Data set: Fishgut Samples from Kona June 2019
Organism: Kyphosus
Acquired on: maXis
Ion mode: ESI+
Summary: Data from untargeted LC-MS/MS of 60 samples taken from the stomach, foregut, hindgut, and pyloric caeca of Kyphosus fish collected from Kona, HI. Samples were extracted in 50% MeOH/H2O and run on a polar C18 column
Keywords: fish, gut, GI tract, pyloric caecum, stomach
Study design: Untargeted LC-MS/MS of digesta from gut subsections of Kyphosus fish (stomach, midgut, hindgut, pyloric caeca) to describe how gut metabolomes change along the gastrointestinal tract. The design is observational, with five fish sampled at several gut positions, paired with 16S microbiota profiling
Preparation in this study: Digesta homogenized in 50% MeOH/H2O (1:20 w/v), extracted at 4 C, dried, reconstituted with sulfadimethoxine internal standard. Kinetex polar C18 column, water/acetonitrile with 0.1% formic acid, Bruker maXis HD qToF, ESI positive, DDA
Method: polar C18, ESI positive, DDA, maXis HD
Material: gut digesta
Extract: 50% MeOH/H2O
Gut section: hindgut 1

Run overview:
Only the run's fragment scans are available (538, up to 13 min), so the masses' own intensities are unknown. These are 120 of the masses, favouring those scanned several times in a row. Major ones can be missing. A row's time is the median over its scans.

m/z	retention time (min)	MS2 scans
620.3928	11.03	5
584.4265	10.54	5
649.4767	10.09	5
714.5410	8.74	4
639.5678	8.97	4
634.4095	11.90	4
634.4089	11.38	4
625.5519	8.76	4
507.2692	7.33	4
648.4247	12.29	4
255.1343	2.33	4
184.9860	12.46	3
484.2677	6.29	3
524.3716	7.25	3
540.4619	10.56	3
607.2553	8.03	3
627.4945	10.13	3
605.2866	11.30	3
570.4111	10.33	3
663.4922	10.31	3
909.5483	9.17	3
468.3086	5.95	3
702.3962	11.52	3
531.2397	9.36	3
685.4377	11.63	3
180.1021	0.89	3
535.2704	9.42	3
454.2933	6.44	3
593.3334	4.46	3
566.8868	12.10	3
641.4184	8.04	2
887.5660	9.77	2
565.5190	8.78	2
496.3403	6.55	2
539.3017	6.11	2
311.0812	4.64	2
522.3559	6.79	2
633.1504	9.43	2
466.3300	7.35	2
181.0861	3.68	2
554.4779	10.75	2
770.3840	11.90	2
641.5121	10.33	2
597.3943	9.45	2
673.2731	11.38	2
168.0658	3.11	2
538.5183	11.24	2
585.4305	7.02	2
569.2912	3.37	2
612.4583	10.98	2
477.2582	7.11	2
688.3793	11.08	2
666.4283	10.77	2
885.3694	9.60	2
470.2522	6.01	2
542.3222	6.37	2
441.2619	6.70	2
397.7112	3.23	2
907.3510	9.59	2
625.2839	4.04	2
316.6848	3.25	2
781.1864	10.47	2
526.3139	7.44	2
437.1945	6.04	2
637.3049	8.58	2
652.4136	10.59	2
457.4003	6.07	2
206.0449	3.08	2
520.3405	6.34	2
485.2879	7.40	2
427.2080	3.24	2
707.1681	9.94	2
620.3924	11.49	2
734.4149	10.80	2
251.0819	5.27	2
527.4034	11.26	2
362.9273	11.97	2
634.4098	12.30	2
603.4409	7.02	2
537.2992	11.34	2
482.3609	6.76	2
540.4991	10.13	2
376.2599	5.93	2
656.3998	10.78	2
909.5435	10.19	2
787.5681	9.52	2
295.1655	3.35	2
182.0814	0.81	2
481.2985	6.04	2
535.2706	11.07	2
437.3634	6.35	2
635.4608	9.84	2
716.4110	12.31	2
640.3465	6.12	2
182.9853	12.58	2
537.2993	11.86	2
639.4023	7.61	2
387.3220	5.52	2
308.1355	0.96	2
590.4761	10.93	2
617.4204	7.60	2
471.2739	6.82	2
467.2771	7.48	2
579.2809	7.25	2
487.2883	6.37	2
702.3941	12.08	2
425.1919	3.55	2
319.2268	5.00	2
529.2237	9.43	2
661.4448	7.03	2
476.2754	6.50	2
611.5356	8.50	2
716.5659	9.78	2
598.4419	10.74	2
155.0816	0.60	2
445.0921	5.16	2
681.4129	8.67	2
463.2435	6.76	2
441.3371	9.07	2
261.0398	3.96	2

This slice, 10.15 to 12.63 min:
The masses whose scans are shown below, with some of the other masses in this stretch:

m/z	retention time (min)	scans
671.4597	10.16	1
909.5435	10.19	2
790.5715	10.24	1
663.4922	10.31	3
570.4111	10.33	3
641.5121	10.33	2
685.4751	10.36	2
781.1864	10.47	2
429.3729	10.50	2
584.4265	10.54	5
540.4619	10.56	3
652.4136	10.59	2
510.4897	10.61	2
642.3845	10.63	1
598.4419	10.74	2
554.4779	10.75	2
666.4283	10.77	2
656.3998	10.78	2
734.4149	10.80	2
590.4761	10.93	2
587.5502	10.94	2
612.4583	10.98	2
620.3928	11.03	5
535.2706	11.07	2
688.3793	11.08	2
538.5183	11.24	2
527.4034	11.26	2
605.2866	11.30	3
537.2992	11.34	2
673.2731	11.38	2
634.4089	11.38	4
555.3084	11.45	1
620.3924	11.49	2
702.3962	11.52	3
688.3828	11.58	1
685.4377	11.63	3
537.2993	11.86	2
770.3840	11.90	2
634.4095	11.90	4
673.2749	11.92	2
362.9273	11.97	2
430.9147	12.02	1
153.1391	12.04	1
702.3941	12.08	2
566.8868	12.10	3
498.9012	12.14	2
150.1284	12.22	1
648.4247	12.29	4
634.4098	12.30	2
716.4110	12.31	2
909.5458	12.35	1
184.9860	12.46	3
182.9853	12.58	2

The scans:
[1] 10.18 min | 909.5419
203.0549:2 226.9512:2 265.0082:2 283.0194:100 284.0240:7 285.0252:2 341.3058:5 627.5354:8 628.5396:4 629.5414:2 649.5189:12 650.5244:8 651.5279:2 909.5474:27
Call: Likely formula C47H83O13P ([M+Na]+, ion C47H83NaO13P+). (p = 0.84).
Peak assignments:
  909.5474: C47H83NaO13P+ precursor
  627.5354: C41H71O4+
  341.3058: C21H41O3+
  283.0194: C6H13NaO9P+

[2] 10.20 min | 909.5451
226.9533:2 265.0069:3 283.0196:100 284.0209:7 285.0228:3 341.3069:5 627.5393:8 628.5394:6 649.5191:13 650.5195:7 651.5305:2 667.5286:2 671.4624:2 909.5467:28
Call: Likely formula C47H83O13P ([M+Na]+, ion C47H83NaO13P+). (p = 0.84). Class: Glycerophospholipids.
Peak assignments:
  909.5467: C47H83NaO13P+ precursor
  283.0196: C6H13NaO9P+

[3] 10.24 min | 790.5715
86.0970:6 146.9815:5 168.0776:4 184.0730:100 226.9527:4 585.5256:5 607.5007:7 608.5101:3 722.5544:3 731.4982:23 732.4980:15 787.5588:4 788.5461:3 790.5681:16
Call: Ion formula probably C44H82NNaO7P+. (p = 0.74). Class: Glycerophospholipids.
Peak assignments:
  790.5681: C44H82NNaO7P+ precursor
  731.4982: C41H73NaO7P+
  585.5256: C39H69O3+
  146.9815: C2H5NaO4P+
  86.0970: C5H12N+

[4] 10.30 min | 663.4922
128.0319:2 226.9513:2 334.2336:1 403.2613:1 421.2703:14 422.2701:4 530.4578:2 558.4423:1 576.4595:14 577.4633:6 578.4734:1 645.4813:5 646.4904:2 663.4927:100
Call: Likely formula C36H68N2O7 ([M+Na]+, ion C36H68N2NaO7+). (p = 0.88). Class: Carboxylic acids and derivatives. A better scan would help confirm this.
Peak assignments:
  663.4927: C36H68N2NaO7+ precursor
  646.4904: C36H67N2NaO6+•
  645.4813: C36H66N2NaO6+
  578.4734: C33H65NNaO5+
  576.4595: C33H63NNaO5+
  530.4578: C34H60NO3+
  128.0319: C3H7NNaO3+
Candidates for C36H68N2O7 [M+Na]+, with the chance of each:
  CC(C)CCCCCCCCCCCC(=O)OC(CCCCCCCCCCC(C)C)CC(=O)NCC(=O)NC(CO)C(=O)O 0.27
  CC(C)CCCCCCCCCCCC(CC(=O)NCC(=O)NC(CO)C(=O)O)OC(=O)CCCCCCCCCCC(C)C (in silico) 0.05
  Topostin D (D640), CCCCCCCCCCCCCC(CC(=O)NCC(=O)NC(CO)C(=O)O)OC(=O)CCCCCCCCCCCC(C)C 0.04
  NAGlySer 15:0/16:0, CCCCCCCCCCCCCCC(=O)OC(CCCCCCCC)CCCCCCC(=O)NCC(=O)NC(CO)C(=O)O 0.04
  none of these 0.60

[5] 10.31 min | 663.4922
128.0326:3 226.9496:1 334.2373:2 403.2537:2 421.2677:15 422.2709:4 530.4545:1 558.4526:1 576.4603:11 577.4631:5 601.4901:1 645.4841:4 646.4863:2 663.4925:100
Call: Tentatively Topostin D (D640), CCCCCCCCCCCCCC(CC(=O)NCC(=O)NC(CO)C(=O)O)OC(=O)CCCCCCCCCCCC(C)C or a related isomer (C36H68N2O7, [M+Na]+). (p = 0.53). Class: Carboxylic acids and derivatives.
Peak assignments:
  663.4925: C36H68N2NaO7+ precursor
  645.4841: C36H66N2NaO6+
  601.4901: C35H66N2NaO4+
  558.4526: C35H60NO4+
  530.4545: C32H61NNaO3+
  421.2677: C21H38N2NaO5+
  334.2373: C20H32NO3+
  128.0326: C3H7NNaO3+

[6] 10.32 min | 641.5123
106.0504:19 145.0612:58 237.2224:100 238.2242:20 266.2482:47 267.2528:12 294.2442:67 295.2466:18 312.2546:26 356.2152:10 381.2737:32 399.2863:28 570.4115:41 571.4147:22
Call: Comes out with scan 5, and the two masses fit one molecule, C36H68N2O7, as [M+Na]+ there and [M+H]+ here. So this ion is probably C36H69N2O7+.

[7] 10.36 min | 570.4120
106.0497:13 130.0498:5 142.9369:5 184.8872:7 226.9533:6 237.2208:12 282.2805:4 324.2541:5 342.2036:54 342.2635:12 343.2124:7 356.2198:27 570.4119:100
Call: Small ions: 130.0498 C5H8NO3+, 106.0497 C3H8NO3+. No formula scored well. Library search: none.

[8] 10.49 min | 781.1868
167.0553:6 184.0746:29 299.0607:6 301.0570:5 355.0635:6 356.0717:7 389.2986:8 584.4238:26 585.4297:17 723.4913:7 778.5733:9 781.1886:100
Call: Likely siloxane background ion. A better scan would help confirm this. (p = 0.93)

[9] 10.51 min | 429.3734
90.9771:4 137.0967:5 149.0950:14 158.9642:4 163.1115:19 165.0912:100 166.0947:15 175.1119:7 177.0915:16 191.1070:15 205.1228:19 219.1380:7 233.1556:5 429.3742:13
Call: Ion formula C29H49O2+; adduct and structure open. (p = 0.98). Class: Prenol lipids.
Peak assignments:
  429.3742: C29H49O2+ precursor
  219.1380: C14H19O2+
  205.1228: C13H17O2+
  191.1070: C12H15O2+
  177.0915: C11H13O2+
  175.1119: C12H15O+
  165.0912: C10H13O2+
  163.1115: C11H15O+
  137.0967: C9H13O+
Candidates for C29H48O2 [M+H]+, with the chance of each:
  Cc1c(C)c2c(c(C)c1O)CCC(C)(C=CCC(C)CCCC(C)CCCC(C)C)O2 0.26
  none of these 0.74

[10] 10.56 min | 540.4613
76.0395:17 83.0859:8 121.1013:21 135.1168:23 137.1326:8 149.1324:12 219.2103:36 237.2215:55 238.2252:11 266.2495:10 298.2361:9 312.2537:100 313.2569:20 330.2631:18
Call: Likely formula C32H61NO5 ([M+H]+, ion C32H62NO5+). (p = 0.91). Class: Carboxylic acids and derivatives. A better scan would help confirm this.
Peak assignments:
  330.2631: C18H36NO4+
  312.2537: C18H34NO3+
  237.2215: C16H29O+
  219.2103: C16H27+
  149.1324: C11H17+
  137.1326: C10H17+
  135.1168: C10H15+
  121.1013: C9H13+
  83.0859: C6H11+
  76.0395: C2H6NO2+
Candidates for C32H61NO5 [M+H]+, with the chance of each:
  CCCCCCCCCCCCCC(=O)OC(CCCCCCCCCCCCC)CC(=O)NCC(=O)O (in silico) 0.11
  CC(C)CCCCCCCCCCC(=O)OC(CCCCCCCCCCC(C)C)CC(=O)NCC(=O)O 0.07
  2-(8-tetradecanoyloxyhexadecanoylamino)acetic acid, CCCCCCCCCCCCCC(=O)OC(CCCCCCCC)CCCCCCC(=O)NCC(=O)O 0.05
  none of these 0.77

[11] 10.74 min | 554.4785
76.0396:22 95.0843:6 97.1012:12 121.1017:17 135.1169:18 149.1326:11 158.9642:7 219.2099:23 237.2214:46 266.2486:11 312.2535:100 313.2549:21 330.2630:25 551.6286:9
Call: Tentatively CC(C)CCCCCCCCCCCC(=O)OC(CCCCCCCCCCC(C)C)CC(=O)NCC(=O)O or a related isomer (C33H63NO5, [M+H]+). (p = 0.52). Class: Carboxylic acids and derivatives.
Peak assignments:
  330.2630: C18H36NO4+
  312.2535: C18H34NO3+
  266.2486: C17H32NO+
  237.2214: C16H29O+
  219.2099: C16H27+
  149.1326: C11H17+
  135.1169: C10H15+
  121.1017: C9H13+
  97.1012: C7H13+
  76.0396: C2H6NO2+
Candidates for C33H63NO5 [M+H]+, with the chance of each:
  CC(C)CCCCCCCCCCCC(=O)OC(CCCCCCCCCCC(C)C)CC(=O)NCC(=O)O 0.11
  Topostin B-553, CCCCCCCCCCCCCC(CC(=O)NCC(=O)O)OC(=O)CCCCCCCCCCCC(C)C 0.08
  none of these 0.81

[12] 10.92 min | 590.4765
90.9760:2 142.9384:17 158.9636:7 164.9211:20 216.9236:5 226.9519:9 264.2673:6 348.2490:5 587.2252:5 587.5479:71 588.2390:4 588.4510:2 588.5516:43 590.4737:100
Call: Ion formula probably C34H65NNaO5+. Much of the strong signal is not assigned to this ion.

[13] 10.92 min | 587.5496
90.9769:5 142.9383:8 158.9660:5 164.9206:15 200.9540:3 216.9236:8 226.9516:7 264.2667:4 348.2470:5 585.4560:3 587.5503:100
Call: Likely inorganic or metal-containing ion. (p = 0.80)

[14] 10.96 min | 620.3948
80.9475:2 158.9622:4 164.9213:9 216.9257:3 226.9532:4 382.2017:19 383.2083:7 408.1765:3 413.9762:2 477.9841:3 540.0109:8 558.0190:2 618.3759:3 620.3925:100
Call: Ion formula probably C38H54NO6+. The call may need more than this one scan.

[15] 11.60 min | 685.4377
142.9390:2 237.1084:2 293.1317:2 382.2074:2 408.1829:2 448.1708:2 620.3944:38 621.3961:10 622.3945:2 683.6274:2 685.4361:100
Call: Likely formula C42H63O4P ([M+Na]+, ion C42H63NaO4P+). This ion alone may not settle the call. (p = 0.71).
Peak assignments:
  685.4361: C42H63NaO4P+ precursor
  620.3944: C37H58NaO4P+•
  293.1317: C23H17+

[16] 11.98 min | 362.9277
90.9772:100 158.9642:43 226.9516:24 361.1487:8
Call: Likely salt cluster ion. (p = 0.80)

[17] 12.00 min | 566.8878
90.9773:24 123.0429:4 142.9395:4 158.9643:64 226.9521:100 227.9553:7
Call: Likely salt cluster ion. (p = 0.80)

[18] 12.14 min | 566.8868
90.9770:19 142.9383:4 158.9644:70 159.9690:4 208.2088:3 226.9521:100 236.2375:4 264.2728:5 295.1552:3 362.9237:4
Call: Likely salt cluster ion. (p = 0.80)

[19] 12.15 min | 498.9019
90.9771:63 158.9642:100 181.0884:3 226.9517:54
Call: Likely salt cluster ion. (p = 0.96)

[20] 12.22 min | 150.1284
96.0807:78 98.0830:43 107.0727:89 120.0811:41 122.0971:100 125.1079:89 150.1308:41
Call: Ion formula C10H16N+; adduct and structure open. (p = 1.00).
Peak assignments:
  122.0971: C8H12N+
  120.0811: C8H10N+
  107.0727: C7H9N+•
  96.0807: C6H10N+

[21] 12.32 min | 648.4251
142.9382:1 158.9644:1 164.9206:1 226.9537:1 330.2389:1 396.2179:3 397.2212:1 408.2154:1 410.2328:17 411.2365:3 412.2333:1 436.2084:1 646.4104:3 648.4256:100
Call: Tentative formulas, best first: C32H62N3O8S+ 0.22. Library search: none.

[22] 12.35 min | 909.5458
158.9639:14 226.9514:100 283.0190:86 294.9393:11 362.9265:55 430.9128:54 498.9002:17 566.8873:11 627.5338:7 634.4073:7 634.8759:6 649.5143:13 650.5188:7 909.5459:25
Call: Ion formula C47H83NaO13P+; adduct and structure open. Much of the strong signal is not assigned to this ion.

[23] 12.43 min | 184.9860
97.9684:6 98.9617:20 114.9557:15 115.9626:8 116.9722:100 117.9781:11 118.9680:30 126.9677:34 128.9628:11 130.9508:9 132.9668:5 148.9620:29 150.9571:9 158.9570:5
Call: Likely inorganic or metal-containing ion. (p = 0.80)

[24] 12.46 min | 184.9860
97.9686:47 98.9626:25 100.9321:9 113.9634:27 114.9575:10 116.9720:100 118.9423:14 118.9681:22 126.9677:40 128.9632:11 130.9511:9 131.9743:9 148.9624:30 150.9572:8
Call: Likely inorganic or metal-containing ion. (p = 0.80)

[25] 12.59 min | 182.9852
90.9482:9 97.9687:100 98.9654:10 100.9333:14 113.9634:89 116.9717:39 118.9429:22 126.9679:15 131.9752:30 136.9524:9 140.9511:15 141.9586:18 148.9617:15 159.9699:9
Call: Likely inorganic or metal-containing ion. (p = 0.80)

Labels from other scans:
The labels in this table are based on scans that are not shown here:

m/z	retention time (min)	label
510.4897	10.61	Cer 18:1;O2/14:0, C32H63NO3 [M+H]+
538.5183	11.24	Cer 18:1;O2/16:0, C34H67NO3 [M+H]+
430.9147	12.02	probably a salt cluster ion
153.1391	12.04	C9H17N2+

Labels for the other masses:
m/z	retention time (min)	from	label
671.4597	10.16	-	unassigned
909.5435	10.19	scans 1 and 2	probably C47H83O13P [M+Na]+
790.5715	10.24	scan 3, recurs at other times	tentatively C44H82NNaO7P+ (perhaps background, or a peak's tail)
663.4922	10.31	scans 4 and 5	tentatively Topostin D (D640) or an isomer, C36H68N2O7 [M+Na]+
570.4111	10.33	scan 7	unassigned
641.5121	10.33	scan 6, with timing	probably [M+H]+ of the molecule that gives 663.4922 (tentatively Topostin D (D640) or an isomer)
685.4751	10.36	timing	probably [M+2Na-H]+ of the molecule that gives 663.4922 (tentatively Topostin D (D640) or an isomer)
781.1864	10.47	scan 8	probably a siloxane background ion
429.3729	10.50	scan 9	C29H49O2+
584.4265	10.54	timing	probably [M+2Na-H]+ of the molecule that gives 540.4619 (C32H61NO5)
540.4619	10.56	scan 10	probably C32H61NO5 [M+H]+
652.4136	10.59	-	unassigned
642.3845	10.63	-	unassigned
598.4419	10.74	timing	probably [M+2Na-H]+ of the molecule that gives 554.4779 (C33H63NO5)
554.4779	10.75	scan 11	tentatively CC(C)CCCCCCCCCCCC(=O)OC(CCCCCCCCCCC(C)C)CC(=O)NCC(=O)O or an isomer, C33H63NO5 [M+H]+
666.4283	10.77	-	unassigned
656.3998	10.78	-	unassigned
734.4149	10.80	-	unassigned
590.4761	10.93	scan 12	tentatively C34H65NNaO5+ (the spectrum may be mixed)
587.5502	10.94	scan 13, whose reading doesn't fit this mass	unassigned
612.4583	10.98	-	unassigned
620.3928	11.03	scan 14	tentatively C38H54NO6+
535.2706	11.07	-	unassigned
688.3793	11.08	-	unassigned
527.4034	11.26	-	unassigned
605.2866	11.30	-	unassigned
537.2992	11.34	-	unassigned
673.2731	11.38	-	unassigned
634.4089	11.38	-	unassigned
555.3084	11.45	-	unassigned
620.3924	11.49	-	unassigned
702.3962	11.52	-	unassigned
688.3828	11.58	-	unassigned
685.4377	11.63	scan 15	probably C42H63O4P [M+Na]+
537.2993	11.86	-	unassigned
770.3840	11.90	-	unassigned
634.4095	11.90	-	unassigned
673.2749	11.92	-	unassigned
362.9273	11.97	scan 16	probably a salt cluster ion
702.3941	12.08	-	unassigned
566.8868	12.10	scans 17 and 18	probably a salt cluster ion
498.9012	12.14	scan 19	probably a salt cluster ion
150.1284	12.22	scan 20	C10H16N+
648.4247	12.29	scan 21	unassigned
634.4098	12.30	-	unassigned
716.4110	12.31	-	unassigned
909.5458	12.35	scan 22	probably C47H83NaO13P+ (the spectrum may be mixed)
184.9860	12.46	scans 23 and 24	probably an inorganic or metal-containing ion
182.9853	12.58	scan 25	probably an inorganic or metal-containing ion

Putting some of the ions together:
- At 10.31 min, 3 masses probably come from one molecule, tentatively Topostin D (D640) or an isomer (C36H68N2O7): 663.4922 [M+Na]+, 641.5121 [M+H]+ and 685.4751 [M+2Na-H]+.
- At 10.56 min, 2 masses probably come from one molecule, C32H61NO5: 540.4619 [M+H]+ and 584.4265 [M+2Na-H]+.
- At 10.75 min, 2 masses probably come from one molecule, tentatively CC(C)CCCCCCCCCCCC(=O)OC(CCCCCCCCCCC(C)C)CC(=O)NCC(=O)O or an isomer (C33H63NO5): 554.4779 [M+H]+ and 598.4419 [M+2Na-H]+.